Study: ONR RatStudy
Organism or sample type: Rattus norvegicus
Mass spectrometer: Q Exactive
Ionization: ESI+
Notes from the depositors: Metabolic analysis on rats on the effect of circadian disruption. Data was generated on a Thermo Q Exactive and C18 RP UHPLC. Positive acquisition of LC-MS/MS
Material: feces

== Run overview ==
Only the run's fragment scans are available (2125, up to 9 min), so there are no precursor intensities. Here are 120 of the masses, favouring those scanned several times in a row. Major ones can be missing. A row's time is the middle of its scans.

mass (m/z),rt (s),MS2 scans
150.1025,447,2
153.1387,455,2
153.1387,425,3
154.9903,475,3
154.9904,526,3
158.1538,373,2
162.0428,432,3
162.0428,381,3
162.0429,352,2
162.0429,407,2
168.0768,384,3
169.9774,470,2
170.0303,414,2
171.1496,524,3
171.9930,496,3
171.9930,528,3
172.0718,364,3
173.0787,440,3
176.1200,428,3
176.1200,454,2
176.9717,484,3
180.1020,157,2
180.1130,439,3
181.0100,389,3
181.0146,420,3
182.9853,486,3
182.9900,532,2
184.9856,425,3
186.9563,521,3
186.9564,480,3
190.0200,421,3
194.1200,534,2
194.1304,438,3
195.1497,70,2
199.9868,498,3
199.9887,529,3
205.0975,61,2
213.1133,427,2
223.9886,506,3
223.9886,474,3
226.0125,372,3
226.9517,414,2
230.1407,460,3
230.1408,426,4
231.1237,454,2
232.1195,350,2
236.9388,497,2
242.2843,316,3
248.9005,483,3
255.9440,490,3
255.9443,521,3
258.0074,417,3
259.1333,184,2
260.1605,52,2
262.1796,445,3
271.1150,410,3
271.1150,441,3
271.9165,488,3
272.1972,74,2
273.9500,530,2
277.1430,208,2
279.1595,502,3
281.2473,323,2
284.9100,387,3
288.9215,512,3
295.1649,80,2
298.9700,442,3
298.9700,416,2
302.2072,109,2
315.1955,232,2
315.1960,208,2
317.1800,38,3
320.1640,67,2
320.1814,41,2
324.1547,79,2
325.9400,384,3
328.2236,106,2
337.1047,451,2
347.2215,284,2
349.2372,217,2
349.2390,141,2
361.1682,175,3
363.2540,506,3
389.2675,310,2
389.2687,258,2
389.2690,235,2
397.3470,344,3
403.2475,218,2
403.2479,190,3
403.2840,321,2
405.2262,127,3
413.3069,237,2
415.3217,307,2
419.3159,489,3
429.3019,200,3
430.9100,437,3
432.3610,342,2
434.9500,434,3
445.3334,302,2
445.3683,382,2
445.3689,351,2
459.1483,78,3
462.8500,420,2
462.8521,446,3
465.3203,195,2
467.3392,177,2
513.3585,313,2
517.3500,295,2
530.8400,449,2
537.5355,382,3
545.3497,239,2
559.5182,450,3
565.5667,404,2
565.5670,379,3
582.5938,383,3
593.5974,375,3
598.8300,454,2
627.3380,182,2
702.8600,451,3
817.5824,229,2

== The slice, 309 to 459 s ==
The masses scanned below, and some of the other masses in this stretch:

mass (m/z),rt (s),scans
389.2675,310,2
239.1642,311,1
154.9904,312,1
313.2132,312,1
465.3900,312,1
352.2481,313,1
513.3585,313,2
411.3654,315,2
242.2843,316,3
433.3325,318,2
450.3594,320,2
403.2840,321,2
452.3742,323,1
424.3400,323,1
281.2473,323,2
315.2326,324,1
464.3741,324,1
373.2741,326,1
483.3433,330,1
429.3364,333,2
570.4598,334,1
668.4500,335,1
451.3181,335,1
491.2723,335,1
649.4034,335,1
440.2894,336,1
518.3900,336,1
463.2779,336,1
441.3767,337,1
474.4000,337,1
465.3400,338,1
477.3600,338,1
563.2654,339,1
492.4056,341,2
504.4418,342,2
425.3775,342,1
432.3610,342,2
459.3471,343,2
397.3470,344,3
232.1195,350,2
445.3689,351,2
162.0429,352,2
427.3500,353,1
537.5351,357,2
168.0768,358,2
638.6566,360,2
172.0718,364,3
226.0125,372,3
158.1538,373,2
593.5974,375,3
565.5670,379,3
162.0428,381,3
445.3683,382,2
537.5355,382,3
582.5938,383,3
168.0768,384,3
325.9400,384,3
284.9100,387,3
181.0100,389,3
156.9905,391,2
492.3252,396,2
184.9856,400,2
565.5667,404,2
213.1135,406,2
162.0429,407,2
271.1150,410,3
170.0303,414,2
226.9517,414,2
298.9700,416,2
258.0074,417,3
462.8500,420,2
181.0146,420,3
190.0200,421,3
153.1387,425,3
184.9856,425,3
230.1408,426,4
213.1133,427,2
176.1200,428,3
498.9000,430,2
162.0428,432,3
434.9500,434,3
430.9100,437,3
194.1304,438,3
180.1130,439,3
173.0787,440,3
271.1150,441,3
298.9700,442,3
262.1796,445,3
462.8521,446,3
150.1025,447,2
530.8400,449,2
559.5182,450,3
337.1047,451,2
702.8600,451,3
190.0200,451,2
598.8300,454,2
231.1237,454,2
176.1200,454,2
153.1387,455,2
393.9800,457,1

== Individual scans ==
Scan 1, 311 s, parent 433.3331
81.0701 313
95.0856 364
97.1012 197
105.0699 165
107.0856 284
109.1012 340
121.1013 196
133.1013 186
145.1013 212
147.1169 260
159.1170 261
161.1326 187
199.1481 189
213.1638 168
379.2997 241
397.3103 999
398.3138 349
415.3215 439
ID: Composition C27H45O4+; not identified further. Class: Steroids and steroid derivatives.
Assigned peaks: m/z 415.3215 C27H43O3+ (H2O lost) | m/z 397.3103 C27H41O2+ (2 H2O lost) | m/z 379.2997 C27H39O+ (3 H2O lost) | m/z 213.1638 C16H21+ | m/z 199.1481 C15H19+ | m/z 161.1326 C12H17+ | m/z 159.1170 C12H15+ | m/z 147.1169 C11H15+ | m/z 145.1013 C11H13+ | m/z 133.1013 C10H13+ | m/z 121.1013 C9H13+ | m/z 109.1012 C8H13+ | m/z 107.0856 C8H11+ | m/z 105.0699 C8H9+ | m/z 97.1012 C7H13+ | m/z 95.0856 C7H11+ | m/z 81.0701 C6H9+

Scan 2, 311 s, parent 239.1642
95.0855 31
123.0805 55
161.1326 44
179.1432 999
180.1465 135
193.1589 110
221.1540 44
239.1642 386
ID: Tentatively 3,4-Dimethyl-5-pentyl-2-furanpropanoic acid, CCCCCc1oc(CCC(=O)O)c(C)c1C or a related isomer (C14H22O3, [M+H]+).
Assigned peaks: m/z 239.1642 C14H23O3+ (precursor) | m/z 221.1540 C14H21O2+ (H2O lost) | m/z 193.1589 C13H21O+ (CH2O2 lost) | m/z 179.1432 C12H19O+ (C2H4O2 lost) | m/z 161.1326 C12H17+ (C2H6O3 lost) | m/z 123.0805 C8H11O+
Chance of each structure for C14H22O3 [M+H]+: 0.43 3,4-Dimethyl-5-pentyl-2-furanpropanoic acid, CCCCCc1oc(CCC(=O)O)c(C)c1C | 0.57 not listed

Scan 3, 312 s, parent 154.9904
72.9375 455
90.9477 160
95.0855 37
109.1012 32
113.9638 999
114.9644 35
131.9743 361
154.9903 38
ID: Likely inorganic or metal-containing ion.

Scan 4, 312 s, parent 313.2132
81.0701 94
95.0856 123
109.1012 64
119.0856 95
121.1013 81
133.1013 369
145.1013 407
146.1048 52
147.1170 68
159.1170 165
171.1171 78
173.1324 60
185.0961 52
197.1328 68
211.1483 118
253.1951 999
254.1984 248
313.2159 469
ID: Low-mass fragments fit 173.1324 C13H17+, 159.1170 C12H15+, 147.1170 C11H15+, 145.1013 C11H13+, 133.1013 C10H13+, 121.1013 C9H13+, 119.0856 C9H11+, 109.1012 C8H13+, 95.0856 C7H11+, 81.0701 C6H9+.

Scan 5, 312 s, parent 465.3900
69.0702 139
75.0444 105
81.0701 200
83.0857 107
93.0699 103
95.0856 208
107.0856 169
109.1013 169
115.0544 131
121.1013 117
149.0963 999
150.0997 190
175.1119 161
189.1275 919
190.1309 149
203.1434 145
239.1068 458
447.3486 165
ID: Low-mass fragments fit 121.1013 C9H13+, 115.0544 C9H7+, 109.1013 C8H13+, 107.0856 C8H11+, 95.0856 C7H11+, 93.0699 C7H9+, 83.0857 C6H11+, 81.0701 C6H9+, 75.0444 C3H7O2+, 69.0702 C5H9+.

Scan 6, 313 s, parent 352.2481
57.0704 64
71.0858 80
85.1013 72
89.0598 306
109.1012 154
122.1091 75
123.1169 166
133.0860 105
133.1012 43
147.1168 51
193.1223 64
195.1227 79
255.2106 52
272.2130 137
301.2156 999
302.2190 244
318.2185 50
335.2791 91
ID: Ion formula probably C20H34NO4+.

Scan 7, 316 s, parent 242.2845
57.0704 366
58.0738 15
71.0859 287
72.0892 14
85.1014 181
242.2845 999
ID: Composition C16H36N+; not identified further. Class: Organonitrogen compounds.
Assigned peaks: m/z 242.2845 C16H36N+ (precursor) | m/z 85.1014 C6H13+ | m/z 71.0859 C5H11+ | m/z 57.0704 C4H9+

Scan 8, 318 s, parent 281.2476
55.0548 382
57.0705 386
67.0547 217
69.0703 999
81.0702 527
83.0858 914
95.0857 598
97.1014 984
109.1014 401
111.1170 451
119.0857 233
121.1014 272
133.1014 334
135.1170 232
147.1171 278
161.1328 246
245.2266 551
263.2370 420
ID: Composition C18H33O2+; not identified further. Class: Fatty Acyls.
Assigned peaks: m/z 263.2370 C18H31O+ (H2O lost) | m/z 245.2266 C18H29+ (2 H2O lost) | m/z 147.1171 C11H15+ | m/z 135.1170 C10H15+ | m/z 133.1014 C10H13+ | m/z 121.1014 C9H13+ | m/z 119.0857 C9H11+ | m/z 111.1170 C8H15+ | m/z 109.1014 C8H13+ | m/z 97.1014 C7H13+ | m/z 95.0857 C7H11+ | m/z 83.0858 C6H11+ | m/z 81.0702 C6H9+ | m/z 69.0703 C5H9+ | m/z 67.0547 C5H7+ | m/z 57.0705 C4H9+ | m/z 55.0548 C4H7+

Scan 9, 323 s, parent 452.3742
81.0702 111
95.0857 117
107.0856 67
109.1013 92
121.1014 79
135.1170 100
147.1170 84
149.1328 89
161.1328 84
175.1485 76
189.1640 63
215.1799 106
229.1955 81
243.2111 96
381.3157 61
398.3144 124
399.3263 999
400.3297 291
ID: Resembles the [M+NH4]+ spectrum of ChenoDeoxyCholic acid (CC(CCC(=O)O)C1CCC2C3C(O)CC4CC(O)CCC4(C)C3CCC12C, m/z 410.3265); the precursor differs by +C3H6. Likely C27H46O4, observed as [M+NH4]+. The formula is firmer than the structure.
Assigned peaks: m/z 399.3263 C27H43O2+ (2 H2O + NH3 lost) | m/z 381.3157 C27H41O+ | m/z 243.2111 C18H27+ | m/z 229.1955 C17H25+ | m/z 215.1799 C16H23+ | m/z 189.1640 C14H21+ | m/z 175.1485 C13H19+ | m/z 161.1328 C12H17+ | m/z 149.1328 C11H17+ | m/z 147.1170 C11H15+ | m/z 135.1170 C10H15+ | m/z 121.1014 C9H13+ | m/z 109.1013 C8H13+ | m/z 107.0856 C8H11+ | m/z 95.0857 C7H11+ | m/z 81.0702 C6H9+

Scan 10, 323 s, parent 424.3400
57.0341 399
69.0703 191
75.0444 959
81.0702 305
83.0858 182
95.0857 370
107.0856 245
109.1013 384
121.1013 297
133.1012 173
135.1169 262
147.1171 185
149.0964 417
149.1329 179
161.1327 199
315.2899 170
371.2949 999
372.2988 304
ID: Tentatively Methyl Deoxycholate, COC(=O)CCC(C)C1CCC2C3CCC4CC(O)CCC4(C)C3CC(O)C12C or a related isomer (C25H42O4, [M+NH4]+). This scan alone may not settle the call.
Assigned peaks: m/z 371.2949 C25H39O2+ (2 H2O + NH3 lost) | m/z 315.2899 C19H39O3+ | m/z 161.1327 C12H17+ | m/z 149.1329 C11H17+ | m/z 149.0964 C10H13O+ | m/z 147.1171 C11H15+ | m/z 135.1169 C10H15+ | m/z 133.1012 C10H13+ | m/z 121.1013 C9H13+ | m/z 109.1013 C8H13+ | m/z 107.0856 C8H11+ | m/z 95.0857 C7H11+ | m/z 83.0858 C6H11+ | m/z 81.0702 C6H9+ | m/z 75.0444 C3H7O2+ | m/z 69.0703 C5H9+ | m/z 57.0341 C3H5O+
Chance of each structure for C25H42O4 [M+NH4]+: 0.28 Methyl Deoxycholate, COC(=O)CCC(C)C1CCC2C3CCC4CC(O)CCC4(C)C3CC(O)C12C | 0.06 COC(=O)CCC(C)C1CCC2C3C(O)CC4CC(O)CCC4(C)C3CCC12C | 0.03 COC(=O)CCC(C)C1CCC2C3CC(O)C4CC(O)CCC4(C)C3CCC12C | 0.63 not listed

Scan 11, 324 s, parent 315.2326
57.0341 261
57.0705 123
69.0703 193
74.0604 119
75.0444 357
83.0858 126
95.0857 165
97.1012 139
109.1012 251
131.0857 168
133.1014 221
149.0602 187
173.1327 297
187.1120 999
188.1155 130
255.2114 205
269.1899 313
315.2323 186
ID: Tentatively Methyl dehydroabietate, COC(=O)C1(C)CCCC2(C)c3ccc(C(C)C)cc3CCC12 or a related isomer (C21H30O2, [M+H]+). Class: Prenol lipids.
Assigned peaks: m/z 315.2323 C21H31O2+ (precursor) | m/z 269.1899 C19H25O+ (C2H6O lost) | m/z 255.2114 C19H27+ (C2H4O2 lost) | m/z 187.1120 C13H15O+ | m/z 173.1327 C13H17+ | m/z 149.0602 C9H9O2+ | m/z 133.1014 C10H13+ | m/z 131.0857 C10H11+ | m/z 109.1012 C8H13+ | m/z 97.1012 C7H13+ | m/z 95.0857 C7H11+ | m/z 83.0858 C6H11+ | m/z 75.0444 C3H7O2+ | m/z 69.0703 C5H9+ | m/z 57.0705 C4H9+ | m/z 57.0341 C3H5O+
Chance of each structure for C21H30O2 [M+H]+: 0.38 Methyl dehydroabietate, COC(=O)C1(C)CCCC2(C)c3ccc(C(C)C)cc3CCC12 | 0.62 not listed

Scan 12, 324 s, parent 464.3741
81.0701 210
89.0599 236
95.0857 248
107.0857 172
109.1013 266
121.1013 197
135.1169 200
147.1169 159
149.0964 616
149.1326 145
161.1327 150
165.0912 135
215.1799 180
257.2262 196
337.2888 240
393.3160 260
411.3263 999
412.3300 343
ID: Likely formula C28H46O4 ([M+NH4]+, ion C28H50NO4+).
Assigned peaks: m/z 411.3263 C28H43O2+ (2 H2O + NH3 lost) | m/z 393.3160 C28H41O+ | m/z 337.2888 C25H37+ | m/z 257.2262 C19H29+ | m/z 215.1799 C16H23+ | m/z 165.0912 C10H13O2+ | m/z 161.1327 C12H17+ | m/z 149.1326 C11H17+ | m/z 149.0964 C10H13O+ | m/z 147.1169 C11H15+ | m/z 135.1169 C10H15+ | m/z 121.1013 C9H13+ | m/z 109.1013 C8H13+ | m/z 107.0857 C8H11+ | m/z 95.0857 C7H11+ | m/z 81.0701 C6H9+

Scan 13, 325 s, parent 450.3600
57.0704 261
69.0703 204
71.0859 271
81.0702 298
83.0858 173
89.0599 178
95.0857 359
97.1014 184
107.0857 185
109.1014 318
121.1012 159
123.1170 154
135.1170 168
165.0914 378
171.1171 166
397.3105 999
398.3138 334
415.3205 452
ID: C27H48NO4+ fits the precursor's mass; [M+NH4]+ of C27H44O4. Structure not assigned.
Assigned peaks: m/z 415.3205 C27H43O3+ (H2O + NH3 lost) | m/z 397.3105 C27H41O2+ (2 H2O + NH3 lost) | m/z 171.1171 C13H15+ | m/z 165.0914 C10H13O2+ | m/z 135.1170 C10H15+ | m/z 123.1170 C9H15+ | m/z 121.1012 C9H13+ | m/z 109.1014 C8H13+ | m/z 107.0857 C8H11+ | m/z 97.1014 C7H13+ | m/z 95.0857 C7H11+ | m/z 83.0858 C6H11+ | m/z 81.0702 C6H9+ | m/z 71.0859 C5H11+ | m/z 69.0703 C5H9+ | m/z 57.0704 C4H9+

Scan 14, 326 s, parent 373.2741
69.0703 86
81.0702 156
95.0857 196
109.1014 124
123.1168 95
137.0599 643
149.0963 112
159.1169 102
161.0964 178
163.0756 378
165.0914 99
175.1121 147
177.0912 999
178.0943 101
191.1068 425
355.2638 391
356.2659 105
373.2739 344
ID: Composition C24H37O3+; not identified further.
Assigned peaks: m/z 373.2739 C24H37O3+ (precursor) | m/z 355.2638 C24H35O2+ (H2O lost) | m/z 191.1068 C12H15O2+ | m/z 177.0912 C11H13O2+ | m/z 175.1121 C12H15O+ | m/z 165.0914 C10H13O2+ | m/z 163.0756 C10H11O2+ | m/z 161.0964 C11H13O+ | m/z 159.1169 C12H15+ | m/z 149.0963 C10H13O+ | m/z 137.0599 C8H9O2+ | m/z 123.1168 C9H15+ | m/z 109.1014 C8H13+ | m/z 95.0857 C7H11+ | m/z 81.0702 C6H9+ | m/z 69.0703 C5H9+

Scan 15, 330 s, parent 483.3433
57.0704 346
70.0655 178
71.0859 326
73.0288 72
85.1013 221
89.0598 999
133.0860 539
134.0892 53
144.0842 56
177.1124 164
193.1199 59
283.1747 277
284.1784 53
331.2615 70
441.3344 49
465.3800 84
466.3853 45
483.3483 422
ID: Low-mass fragments fit 89.0598 C4H9O2+, 85.1013 C6H13+, 73.0288 C3H5O2+, 71.0859 C5H11+, 70.0655 C4H8N+, 57.0704 C4H9+. Often a marker: 89.0598 (polyethylene glycol unit), 70.0655 (proline immonium); isomers are possible. Tentative formulas, best first: C26H47N2O6+, score 0.32.

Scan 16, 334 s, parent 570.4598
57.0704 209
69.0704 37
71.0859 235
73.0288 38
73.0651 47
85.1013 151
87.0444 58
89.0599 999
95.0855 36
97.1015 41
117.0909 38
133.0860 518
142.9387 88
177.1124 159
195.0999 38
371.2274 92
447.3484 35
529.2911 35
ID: Tentatively CCCCCCCCCCCCCOCCOCCOCCOCCOCCOCCOCCOCCO or a related isomer (C29H60O9, [M+NH4]+).
Assigned peaks: m/z 371.2274 C16H35O9+ | m/z 177.1124 C8H17O4+ | m/z 133.0860 C6H13O3+ | m/z 97.1015 C7H13+ | m/z 89.0599 C4H9O2+ | m/z 87.0444 C4H7O2+ | m/z 85.1013 C6H13+ | m/z 73.0651 C4H9O+ | m/z 71.0859 C5H11+ | m/z 57.0704 C4H9+
Chance of each structure for C29H60O9 [M+NH4]+: 0.41 CCCCCCCCCCCCCOCCOCCOCCOCCOCCOCCOCCOCCO | 0.10 CC(C)CCCCCCCCCCOCCOCCOCCOCCOCCOCCOCCOCCO | 0.49 not listed

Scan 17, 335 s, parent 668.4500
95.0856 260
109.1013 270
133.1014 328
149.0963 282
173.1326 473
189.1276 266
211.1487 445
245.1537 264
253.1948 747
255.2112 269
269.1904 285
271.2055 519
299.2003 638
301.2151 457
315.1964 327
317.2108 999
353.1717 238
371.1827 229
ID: Ion formula probably C40H62NO7+.
Assigned peaks: m/z 317.2108 C20H29O3+ | m/z 315.1964 C20H27O3+ | m/z 301.2151 C20H29O2+ | m/z 299.2003 C20H27O2+ | m/z 271.2055 C19H27O+ | m/z 269.1904 C19H25O+ | m/z 255.2112 C19H27+ | m/z 253.1948 C19H25+ | m/z 245.1537 C16H21O2+ | m/z 211.1487 C16H19+ | m/z 189.1276 C13H17O+ | m/z 173.1326 C13H17+ | m/z 149.0963 C10H13O+ | m/z 133.1014 C10H13+ | m/z 109.1013 C8H13+ | m/z 95.0856 C7H11+

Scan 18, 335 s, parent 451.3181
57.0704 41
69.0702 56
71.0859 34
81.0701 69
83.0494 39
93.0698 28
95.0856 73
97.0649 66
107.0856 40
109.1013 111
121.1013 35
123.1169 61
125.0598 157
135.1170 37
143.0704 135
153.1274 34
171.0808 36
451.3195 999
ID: Composition C30H43O3+; not identified further. This scan alone may not settle the call.
Assigned peaks: m/z 451.3195 C30H43O3+ (precursor) | m/z 171.0808 C12H11O+ | m/z 153.1274 C10H17O+ | m/z 143.0704 C7H11O3+ | m/z 135.1170 C10H15+ | m/z 125.0598 C7H9O2+ | m/z 123.1169 C9H15+ | m/z 121.1013 C9H13+ | m/z 109.1013 C8H13+ | m/z 107.0856 C8H11+ | m/z 97.0649 C6H9O+ | m/z 95.0856 C7H11+ | m/z 93.0698 C7H9+ | m/z 83.0494 C5H7O+ | m/z 81.0701 C6H9+ | m/z 71.0859 C5H11+ | m/z 69.0702 C5H9+ | m/z 57.0704 C4H9+

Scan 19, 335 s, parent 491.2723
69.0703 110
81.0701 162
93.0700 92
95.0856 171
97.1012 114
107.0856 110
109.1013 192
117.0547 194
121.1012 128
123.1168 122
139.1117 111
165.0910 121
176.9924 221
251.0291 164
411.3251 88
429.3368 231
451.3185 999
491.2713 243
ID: Ion formula probably C22H45NaO8P+. This ion alone may not settle the call.
Assigned peaks: m/z 491.2713 C22H45NaO8P+ (precursor) | m/z 251.0291 C6H13NaO7P+ | m/z 176.9924 C3H7NaO5P+ | m/z 165.0910 C10H13O2+ | m/z 139.1117 C9H15O+ | m/z 123.1168 C9H15+ | m/z 121.1012 C9H13+ | m/z 117.0547 C5H9O3+ | m/z 109.1013 C8H13+ | m/z 107.0856 C8H11+ | m/z 97.1012 C7H13+ | m/z 95.0856 C7H11+ | m/z 93.0700 C7H9+ | m/z 81.0701 C6H9+ | m/z 69.0703 C5H9+

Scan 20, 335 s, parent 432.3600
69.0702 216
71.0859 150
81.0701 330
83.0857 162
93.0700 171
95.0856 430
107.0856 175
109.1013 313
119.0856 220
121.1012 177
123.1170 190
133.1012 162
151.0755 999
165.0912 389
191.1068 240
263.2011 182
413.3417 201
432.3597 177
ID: Low-mass fragments fit 133.1012 C10H13+, 123.1170 C9H15+, 121.1012 C9H13+, 119.0856 C9H11+, 109.1013 C8H13+, 107.0856 C8H11+, 95.0856 C7H11+, 93.0700 C7H9+, 83.0857 C6H11+, 81.0701 C6H9+, 71.0859 C5H11+, 69.0702 C5H9+. Tentative formulas, best first: C24H51NO3P+, score 0.29; C26H46N3O2+, score 0.13.

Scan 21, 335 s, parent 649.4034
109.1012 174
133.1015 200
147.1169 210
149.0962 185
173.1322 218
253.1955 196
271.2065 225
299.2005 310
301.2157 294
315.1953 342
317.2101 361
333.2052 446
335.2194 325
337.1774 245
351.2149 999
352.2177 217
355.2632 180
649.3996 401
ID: Low-mass fragments fit 173.1322 C13H17+, 147.1169 C11H15+, 133.1015 C10H13+, 109.1012 C8H13+.

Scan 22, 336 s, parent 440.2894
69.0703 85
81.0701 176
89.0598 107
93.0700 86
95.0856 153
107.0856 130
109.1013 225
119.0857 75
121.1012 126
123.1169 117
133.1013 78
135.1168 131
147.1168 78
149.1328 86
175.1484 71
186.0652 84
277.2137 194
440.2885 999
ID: Low-mass fragments fit 149.1328 C11H17+, 147.1168 C11H15+, 135.1168 C10H15+, 133.1013 C10H13+, 123.1169 C9H15+, 121.1012 C9H13+, 119.0857 C9H11+, 109.1013 C8H13+, 107.0856 C8H11+, 95.0856 C7H11+, 93.0700 C7H9+, 89.0598 C4H9O2+, 81.0701 C6H9+, 69.0703 C5H9+. Often a marker: 89.0598 (polyethylene glycol unit); isomers are possible.

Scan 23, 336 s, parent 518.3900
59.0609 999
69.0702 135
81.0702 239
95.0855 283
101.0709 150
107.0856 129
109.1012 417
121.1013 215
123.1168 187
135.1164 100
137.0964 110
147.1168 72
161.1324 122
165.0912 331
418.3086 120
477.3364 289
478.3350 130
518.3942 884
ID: Low-mass fragments fit 161.1324 C12H17+, 147.1168 C11H15+, 135.1164 C10H15+, 123.1168 C9H15+, 121.1013 C9H13+, 109.1012 C8H13+, 107.0856 C8H11+, 101.0709 C4H9N2O+, 95.0855 C7H11+, 81.0702 C6H9+, 69.0702 C5H9+, 59.0609 C2H7N2+.

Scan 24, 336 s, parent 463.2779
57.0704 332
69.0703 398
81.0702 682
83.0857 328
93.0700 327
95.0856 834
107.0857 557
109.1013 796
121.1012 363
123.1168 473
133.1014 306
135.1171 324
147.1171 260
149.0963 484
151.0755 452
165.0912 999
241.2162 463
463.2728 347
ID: Low-mass fragments fit 147.1171 C11H15+, 135.1171 C10H15+, 133.1014 C10H13+, 123.1168 C9H15+, 121.1012 C9H13+, 109.1013 C8H13+, 107.0857 C8H11+, 95.0856 C7H11+, 93.0700 C7H9+, 83.0857 C6H11+, 81.0702 C6H9+, 69.0703 C5H9+, 57.0704 C4H9+.

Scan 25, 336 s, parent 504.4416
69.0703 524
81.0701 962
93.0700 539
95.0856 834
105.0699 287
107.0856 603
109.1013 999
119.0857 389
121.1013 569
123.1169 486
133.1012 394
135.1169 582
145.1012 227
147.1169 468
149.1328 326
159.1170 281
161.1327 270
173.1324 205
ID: Likely formula C32H54O3 ([M+NH4]+, ion C32H58NO3+).
Assigned peaks: m/z 173.1324 C13H17+ | m/z 161.1327 C12H17+ | m/z 159.1170 C12H15+ | m/z 149.1328 C11H17+ | m/z 147.1169 C11H15+ | m/z 145.1012 C11H13+ | m/z 135.1169 C10H15+ | m/z 133.1012 C10H13+ | m/z 123.1169 C9H15+ | m/z 121.1013 C9H13+ | m/z 119.0857 C9H11+ | m/z 109.1013 C8H13+ | m/z 107.0856 C8H11+ | m/z 105.0699 C8H9+ | m/z 95.0856 C7H11+ | m/z 93.0700 C7H9+ | m/z 81.0701 C6H9+ | m/z 69.0703 C5H9+

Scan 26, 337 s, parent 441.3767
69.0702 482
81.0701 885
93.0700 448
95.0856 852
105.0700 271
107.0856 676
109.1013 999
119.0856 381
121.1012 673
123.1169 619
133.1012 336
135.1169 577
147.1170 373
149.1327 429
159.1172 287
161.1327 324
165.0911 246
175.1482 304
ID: Low-mass fragments fit 161.1327 C12H17+, 159.1172 C12H15+, 149.1327 C11H17+, 147.1170 C11H15+, 135.1169 C10H15+, 133.1012 C10H13+, 123.1169 C9H15+, 121.1012 C9H13+, 119.0856 C9H11+, 109.1013 C8H13+, 107.0856 C8H11+, 105.0700 C8H9+, 95.0856 C7H11+, 93.0700 C7H9+, 81.0701 C6H9+, 69.0702 C5H9+. Tentative formulas, best first: C27H53O2S+, score 0.43.

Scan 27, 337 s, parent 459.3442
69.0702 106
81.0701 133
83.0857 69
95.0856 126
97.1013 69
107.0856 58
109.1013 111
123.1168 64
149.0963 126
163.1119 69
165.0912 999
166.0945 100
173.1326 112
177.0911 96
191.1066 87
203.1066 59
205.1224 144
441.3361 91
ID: Likely formula C29H46O4 ([M+H]+, ion C29H47O4+). Class: Prenol lipids.
Assigned peaks: m/z 441.3361 C29H45O3+ (H2O lost) | m/z 205.1224 C13H17O2+ | m/z 203.1066 C13H15O2+ | m/z 191.1066 C12H15O2+ | m/z 177.0911 C11H13O2+ | m/z 173.1326 C13H17+ | m/z 165.0912 C10H13O2+ | m/z 163.1119 C11H15O+ | m/z 149.0963 C10H13O+ | m/z 123.1168 C9H15+ | m/z 109.1013 C8H13+ | m/z 107.0856 C8H11+ | m/z 97.1013 C7H13+ | m/z 95.0856 C7H11+ | m/z 83.0857 C6H11+ | m/z 81.0701 C6H9+ | m/z 69.0702 C5H9+
Chance of each structure for C29H46O4 [M+H]+: 0.14 CC(=CCCC(C)CCCC(C)CCCC1(C)CCc2c(C)c(O)c(C)c(C)c2O1)C(=O)O (in silico) | 0.10 Cc1c(C)c2c(c(C=O)c1O)CCC(C)(C(=O)CCC(C)CCCC(C)CCCC(C)C)O2 | 0.76 not listed

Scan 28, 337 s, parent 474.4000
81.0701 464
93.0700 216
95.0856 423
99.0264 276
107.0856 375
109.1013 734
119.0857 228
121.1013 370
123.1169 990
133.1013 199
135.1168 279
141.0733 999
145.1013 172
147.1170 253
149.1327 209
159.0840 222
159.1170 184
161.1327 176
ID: Low-mass fragments fit 161.1327 C12H17+, 159.1170 C12H15+, 149.1327 C11H17+, 147.1170 C11H15+, 145.1013 C11H13+, 135.1168 C10H15+, 133.1013 C10H13+, 123.1169 C9H15+, 121.1013 C9H13+, 119.0857 C9H11+, 109.1013 C8H13+, 107.0856 C8H11+, 95.0856 C7H11+, 93.0700 C7H9+, 81.0701 C6H9+.

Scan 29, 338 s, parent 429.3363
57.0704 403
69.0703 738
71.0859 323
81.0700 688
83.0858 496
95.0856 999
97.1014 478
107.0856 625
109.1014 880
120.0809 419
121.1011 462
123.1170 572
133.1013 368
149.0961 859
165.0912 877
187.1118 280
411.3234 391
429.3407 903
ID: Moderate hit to Ergosterol peroxide, C12(C)CCC3C4(C=CC5(CC(O)CCC35C)OO4)C1CCC2C(C)C=CC(C)C(C)C; C28H44O3 as [M+H]+. The formula is firmer than the structure.
Assigned peaks: m/z 429.3407 C28H45O3+ (precursor) | m/z 187.1118 C13H15O+ | m/z 149.0961 C10H13O+ | m/z 133.1013 C10H13+ | m/z 123.1170 C9H15+ | m/z 121.1011 C9H13+ | m/z 109.1014 C8H13+ | m/z 107.0856 C8H11+ | m/z 97.1014 C7H13+ | m/z 95.0856 C7H11+ | m/z 83.0858 C6H11+ | m/z 81.0700 C6H9+ | m/z 69.0703 C5H9+ | m/z 57.0704 C4H9+

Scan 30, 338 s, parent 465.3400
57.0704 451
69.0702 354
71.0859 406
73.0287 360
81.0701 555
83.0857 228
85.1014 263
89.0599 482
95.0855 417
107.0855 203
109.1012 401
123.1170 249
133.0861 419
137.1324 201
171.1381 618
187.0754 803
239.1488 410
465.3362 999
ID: Tentative formulas, best first: C24H49O8+, score 0.58. Top candidate: [M+H]+ of C24H48O8. Under C24H49O8+: assigned product ions: 239.1488 C10H23O6+, 187.0754 C12H11O2+, 171.1381 C10H19O2+, 137.1324 C10H17+, 133.0861 C6H13O3+, 123.1170 C9H15+, 109.1012 C8H13+, 107.0855 C8H11+, 95.0855 C7H11+, 89.0599 C4H9O2+, 85.1014 C6H13+, 83.0857 C6H11+, 81.0701 C6H9+, 73.0287 C3H5O2+, 71.0859 C5H11+, 69.0702 C5H9+, 57.0704 C4H9+.

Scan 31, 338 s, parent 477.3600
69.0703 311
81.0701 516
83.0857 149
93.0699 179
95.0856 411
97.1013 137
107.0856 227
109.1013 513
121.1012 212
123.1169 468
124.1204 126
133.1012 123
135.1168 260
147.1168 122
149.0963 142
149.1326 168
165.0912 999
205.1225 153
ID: Likely formula C29H48O5 ([M+H]+, ion C29H49O5+).
Assigned peaks: m/z 205.1225 C13H17O2+ | m/z 165.0912 C10H13O2+ | m/z 149.1326 C11H17+ | m/z 149.0963 C10H13O+ | m/z 147.1168 C11H15+ | m/z 135.1168 C10H15+ | m/z 133.1012 C10H13+ | m/z 123.1169 C9H15+ | m/z 121.1012 C9H13+ | m/z 109.1013 C8H13+ | m/z 107.0856 C8H11+ | m/z 97.1013 C7H13+ | m/z 95.0856 C7H11+ | m/z 93.0699 C7H9+ | m/z 83.0857 C6H11+ | m/z 81.0701 C6H9+ | m/z 69.0703 C5H9+
Chance of each structure for C29H48O5 [M+H]+: 0.20 CC1=C(C)C(=O)C(CCC(C)(O)CCCC(C)CCCC(C)CCCC(C)C(=O)O)=C(C)C1=O | 0.80 not listed

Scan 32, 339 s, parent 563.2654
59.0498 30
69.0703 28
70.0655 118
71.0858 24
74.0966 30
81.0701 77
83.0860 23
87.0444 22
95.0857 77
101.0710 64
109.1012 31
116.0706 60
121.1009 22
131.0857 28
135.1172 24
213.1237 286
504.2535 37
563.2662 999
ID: Low-mass fragments fit 135.1172 C10H15+, 131.0857 C10H11+, 121.1009 C9H13+, 116.0706 C5H10NO2+, 109.1012 C8H13+, 101.0710 C4H9N2O+, 95.0857 C7H11+, 87.0444 C4H7O2+, 83.0860 C6H11+, 81.0701 C6H9+, 74.0966 C4H12N+, 71.0858 C5H11+, 70.0655 C4H8N+, 69.0703 C5H9+, 59.0498 C3H7O+. Often a marker: 70.0655 (proline immonium); isomers are possible.

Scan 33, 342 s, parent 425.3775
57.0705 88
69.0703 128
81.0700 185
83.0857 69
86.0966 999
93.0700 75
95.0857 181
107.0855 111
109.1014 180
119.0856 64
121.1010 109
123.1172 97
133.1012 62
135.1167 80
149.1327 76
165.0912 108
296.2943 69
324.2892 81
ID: Low-mass fragments fit 149.1327 C11H17+, 135.1167 C10H15+, 133.1012 C10H13+, 123.1172 C9H15+, 121.1010 C9H13+, 119.0856 C9H11+, 109.1014 C8H13+, 107.0855 C8H11+, 95.0857 C7H11+, 93.0700 C7H9+, 86.0966 C5H12N+, 83.0857 C6H11+, 81.0700 C6H9+, 69.0703 C5H9+, 57.0705 C4H9+. Often a marker: 86.0966 (leucine or isoleucine immonium); isomers are possible.

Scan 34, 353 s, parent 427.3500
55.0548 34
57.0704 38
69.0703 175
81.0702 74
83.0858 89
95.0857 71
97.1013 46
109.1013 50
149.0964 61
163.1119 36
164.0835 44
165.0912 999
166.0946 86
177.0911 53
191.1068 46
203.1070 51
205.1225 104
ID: Low-mass fragments fit 95.0857 C7H11+, 83.0858 C6H11+, 81.0702 C6H9+, 69.0703 C5H9+.

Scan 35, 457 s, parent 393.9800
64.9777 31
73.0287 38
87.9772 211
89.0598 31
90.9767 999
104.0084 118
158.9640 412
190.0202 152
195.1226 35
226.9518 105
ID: Likely inorganic or metal-containing ion.

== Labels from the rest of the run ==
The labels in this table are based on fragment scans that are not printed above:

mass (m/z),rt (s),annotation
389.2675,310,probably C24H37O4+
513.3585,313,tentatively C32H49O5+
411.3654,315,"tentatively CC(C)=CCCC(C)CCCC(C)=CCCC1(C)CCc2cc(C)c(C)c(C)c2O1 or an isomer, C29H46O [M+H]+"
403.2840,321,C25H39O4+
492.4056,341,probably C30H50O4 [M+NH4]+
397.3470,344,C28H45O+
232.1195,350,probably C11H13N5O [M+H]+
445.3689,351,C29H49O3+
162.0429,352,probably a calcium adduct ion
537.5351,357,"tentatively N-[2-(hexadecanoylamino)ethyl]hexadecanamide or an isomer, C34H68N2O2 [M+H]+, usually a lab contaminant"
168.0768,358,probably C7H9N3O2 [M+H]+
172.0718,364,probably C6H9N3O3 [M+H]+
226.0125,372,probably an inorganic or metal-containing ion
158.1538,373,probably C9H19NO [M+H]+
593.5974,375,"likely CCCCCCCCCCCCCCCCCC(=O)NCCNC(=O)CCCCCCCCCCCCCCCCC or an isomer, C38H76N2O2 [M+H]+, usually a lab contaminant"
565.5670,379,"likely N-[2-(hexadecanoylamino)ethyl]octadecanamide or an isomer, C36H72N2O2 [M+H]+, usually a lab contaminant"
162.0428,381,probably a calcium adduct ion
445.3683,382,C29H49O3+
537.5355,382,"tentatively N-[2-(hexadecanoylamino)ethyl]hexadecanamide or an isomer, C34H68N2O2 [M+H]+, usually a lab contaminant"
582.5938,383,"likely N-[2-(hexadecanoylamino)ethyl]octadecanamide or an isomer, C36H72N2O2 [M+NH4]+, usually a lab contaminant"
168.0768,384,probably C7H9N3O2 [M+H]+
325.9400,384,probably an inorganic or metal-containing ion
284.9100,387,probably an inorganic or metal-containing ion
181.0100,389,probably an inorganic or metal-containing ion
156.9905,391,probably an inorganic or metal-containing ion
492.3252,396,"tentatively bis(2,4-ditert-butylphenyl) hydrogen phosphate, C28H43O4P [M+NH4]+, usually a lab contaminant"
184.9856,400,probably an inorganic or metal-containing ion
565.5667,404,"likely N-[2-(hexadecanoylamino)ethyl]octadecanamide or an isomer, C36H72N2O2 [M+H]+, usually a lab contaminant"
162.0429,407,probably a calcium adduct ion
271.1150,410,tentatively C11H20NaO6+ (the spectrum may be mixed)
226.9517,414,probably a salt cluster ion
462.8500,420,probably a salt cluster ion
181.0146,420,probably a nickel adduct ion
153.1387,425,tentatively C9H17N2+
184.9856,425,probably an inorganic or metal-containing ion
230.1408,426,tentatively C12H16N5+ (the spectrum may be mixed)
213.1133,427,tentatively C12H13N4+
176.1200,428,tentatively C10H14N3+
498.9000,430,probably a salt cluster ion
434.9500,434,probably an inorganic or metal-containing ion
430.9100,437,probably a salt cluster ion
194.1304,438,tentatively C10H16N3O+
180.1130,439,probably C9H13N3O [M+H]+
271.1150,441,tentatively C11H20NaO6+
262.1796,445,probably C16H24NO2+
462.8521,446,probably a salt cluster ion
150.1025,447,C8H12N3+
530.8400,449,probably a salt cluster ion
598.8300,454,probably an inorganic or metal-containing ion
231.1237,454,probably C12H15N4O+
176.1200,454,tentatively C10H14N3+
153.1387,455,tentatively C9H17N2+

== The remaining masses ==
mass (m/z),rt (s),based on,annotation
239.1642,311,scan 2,"tentatively 3,4-Dimethyl-5-pentyl-2-furanpropanoic acid or an isomer, C14H22O3 [M+H]+"
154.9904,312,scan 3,probably an inorganic or metal-containing ion
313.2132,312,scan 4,unlabelled
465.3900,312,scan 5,unlabelled
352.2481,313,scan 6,tentatively C20H34NO4+
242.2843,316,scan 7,C16H36N+
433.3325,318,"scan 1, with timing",probably [M+H]+ of the molecule that gives 450.3594 (C27H44O4)
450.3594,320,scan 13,probably C27H44O4 [M+NH4]+
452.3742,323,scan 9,probably C27H46O4 [M+NH4]+
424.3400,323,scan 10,"tentatively Methyl Deoxycholate or an isomer, C25H42O4 [M+NH4]+"
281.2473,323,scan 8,C18H33O2+
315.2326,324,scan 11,"tentatively Methyl dehydroabietate or an isomer, C21H30O2 [M+H]+"
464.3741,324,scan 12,probably C28H46O4 [M+NH4]+
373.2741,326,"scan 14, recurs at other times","C24H37O3+ (perhaps background, or a peak's tail)"
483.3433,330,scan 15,unlabelled
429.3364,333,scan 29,"tentatively Ergosterol peroxide or an isomer, C28H44O3 [M+H]+"
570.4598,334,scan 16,"tentatively CCCCCCCCCCCCCOCCOCCOCCOCCOCCOCCOCCOCCO or an isomer, C29H60O9 [M+NH4]+, usually a lab contaminant"
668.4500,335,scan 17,tentatively C40H62NO7+
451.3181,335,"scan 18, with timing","probably C30H43O3+, though it may just be [M+Na]+ of the molecule that gives 429.3364 (tentatively Ergosterol peroxide or an isomer)"
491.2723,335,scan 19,tentatively C22H45NaO8P+
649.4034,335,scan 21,unlabelled
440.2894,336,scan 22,unlabelled
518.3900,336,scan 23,unlabelled
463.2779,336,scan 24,unlabelled
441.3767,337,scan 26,unlabelled
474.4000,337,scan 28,unlabelled
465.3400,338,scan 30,unlabelled
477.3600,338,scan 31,probably C29H48O5 [M+H]+
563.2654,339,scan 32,unlabelled
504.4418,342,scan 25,probably C32H54O3 [M+NH4]+
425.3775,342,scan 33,unlabelled
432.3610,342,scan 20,unlabelled
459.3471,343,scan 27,probably C29H46O4 [M+H]+
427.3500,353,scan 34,unlabelled
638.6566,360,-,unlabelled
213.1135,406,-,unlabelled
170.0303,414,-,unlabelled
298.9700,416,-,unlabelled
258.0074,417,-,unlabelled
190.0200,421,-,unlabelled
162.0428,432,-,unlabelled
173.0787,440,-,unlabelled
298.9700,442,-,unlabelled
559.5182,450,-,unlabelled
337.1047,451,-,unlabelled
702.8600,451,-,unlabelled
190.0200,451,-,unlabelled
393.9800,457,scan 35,probably an inorganic or metal-containing ion

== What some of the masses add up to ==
- At 320 s, 2 masses probably come from one molecule, C27H44O4: 450.3594 [M+NH4]+ and 433.3325 [M+H]+.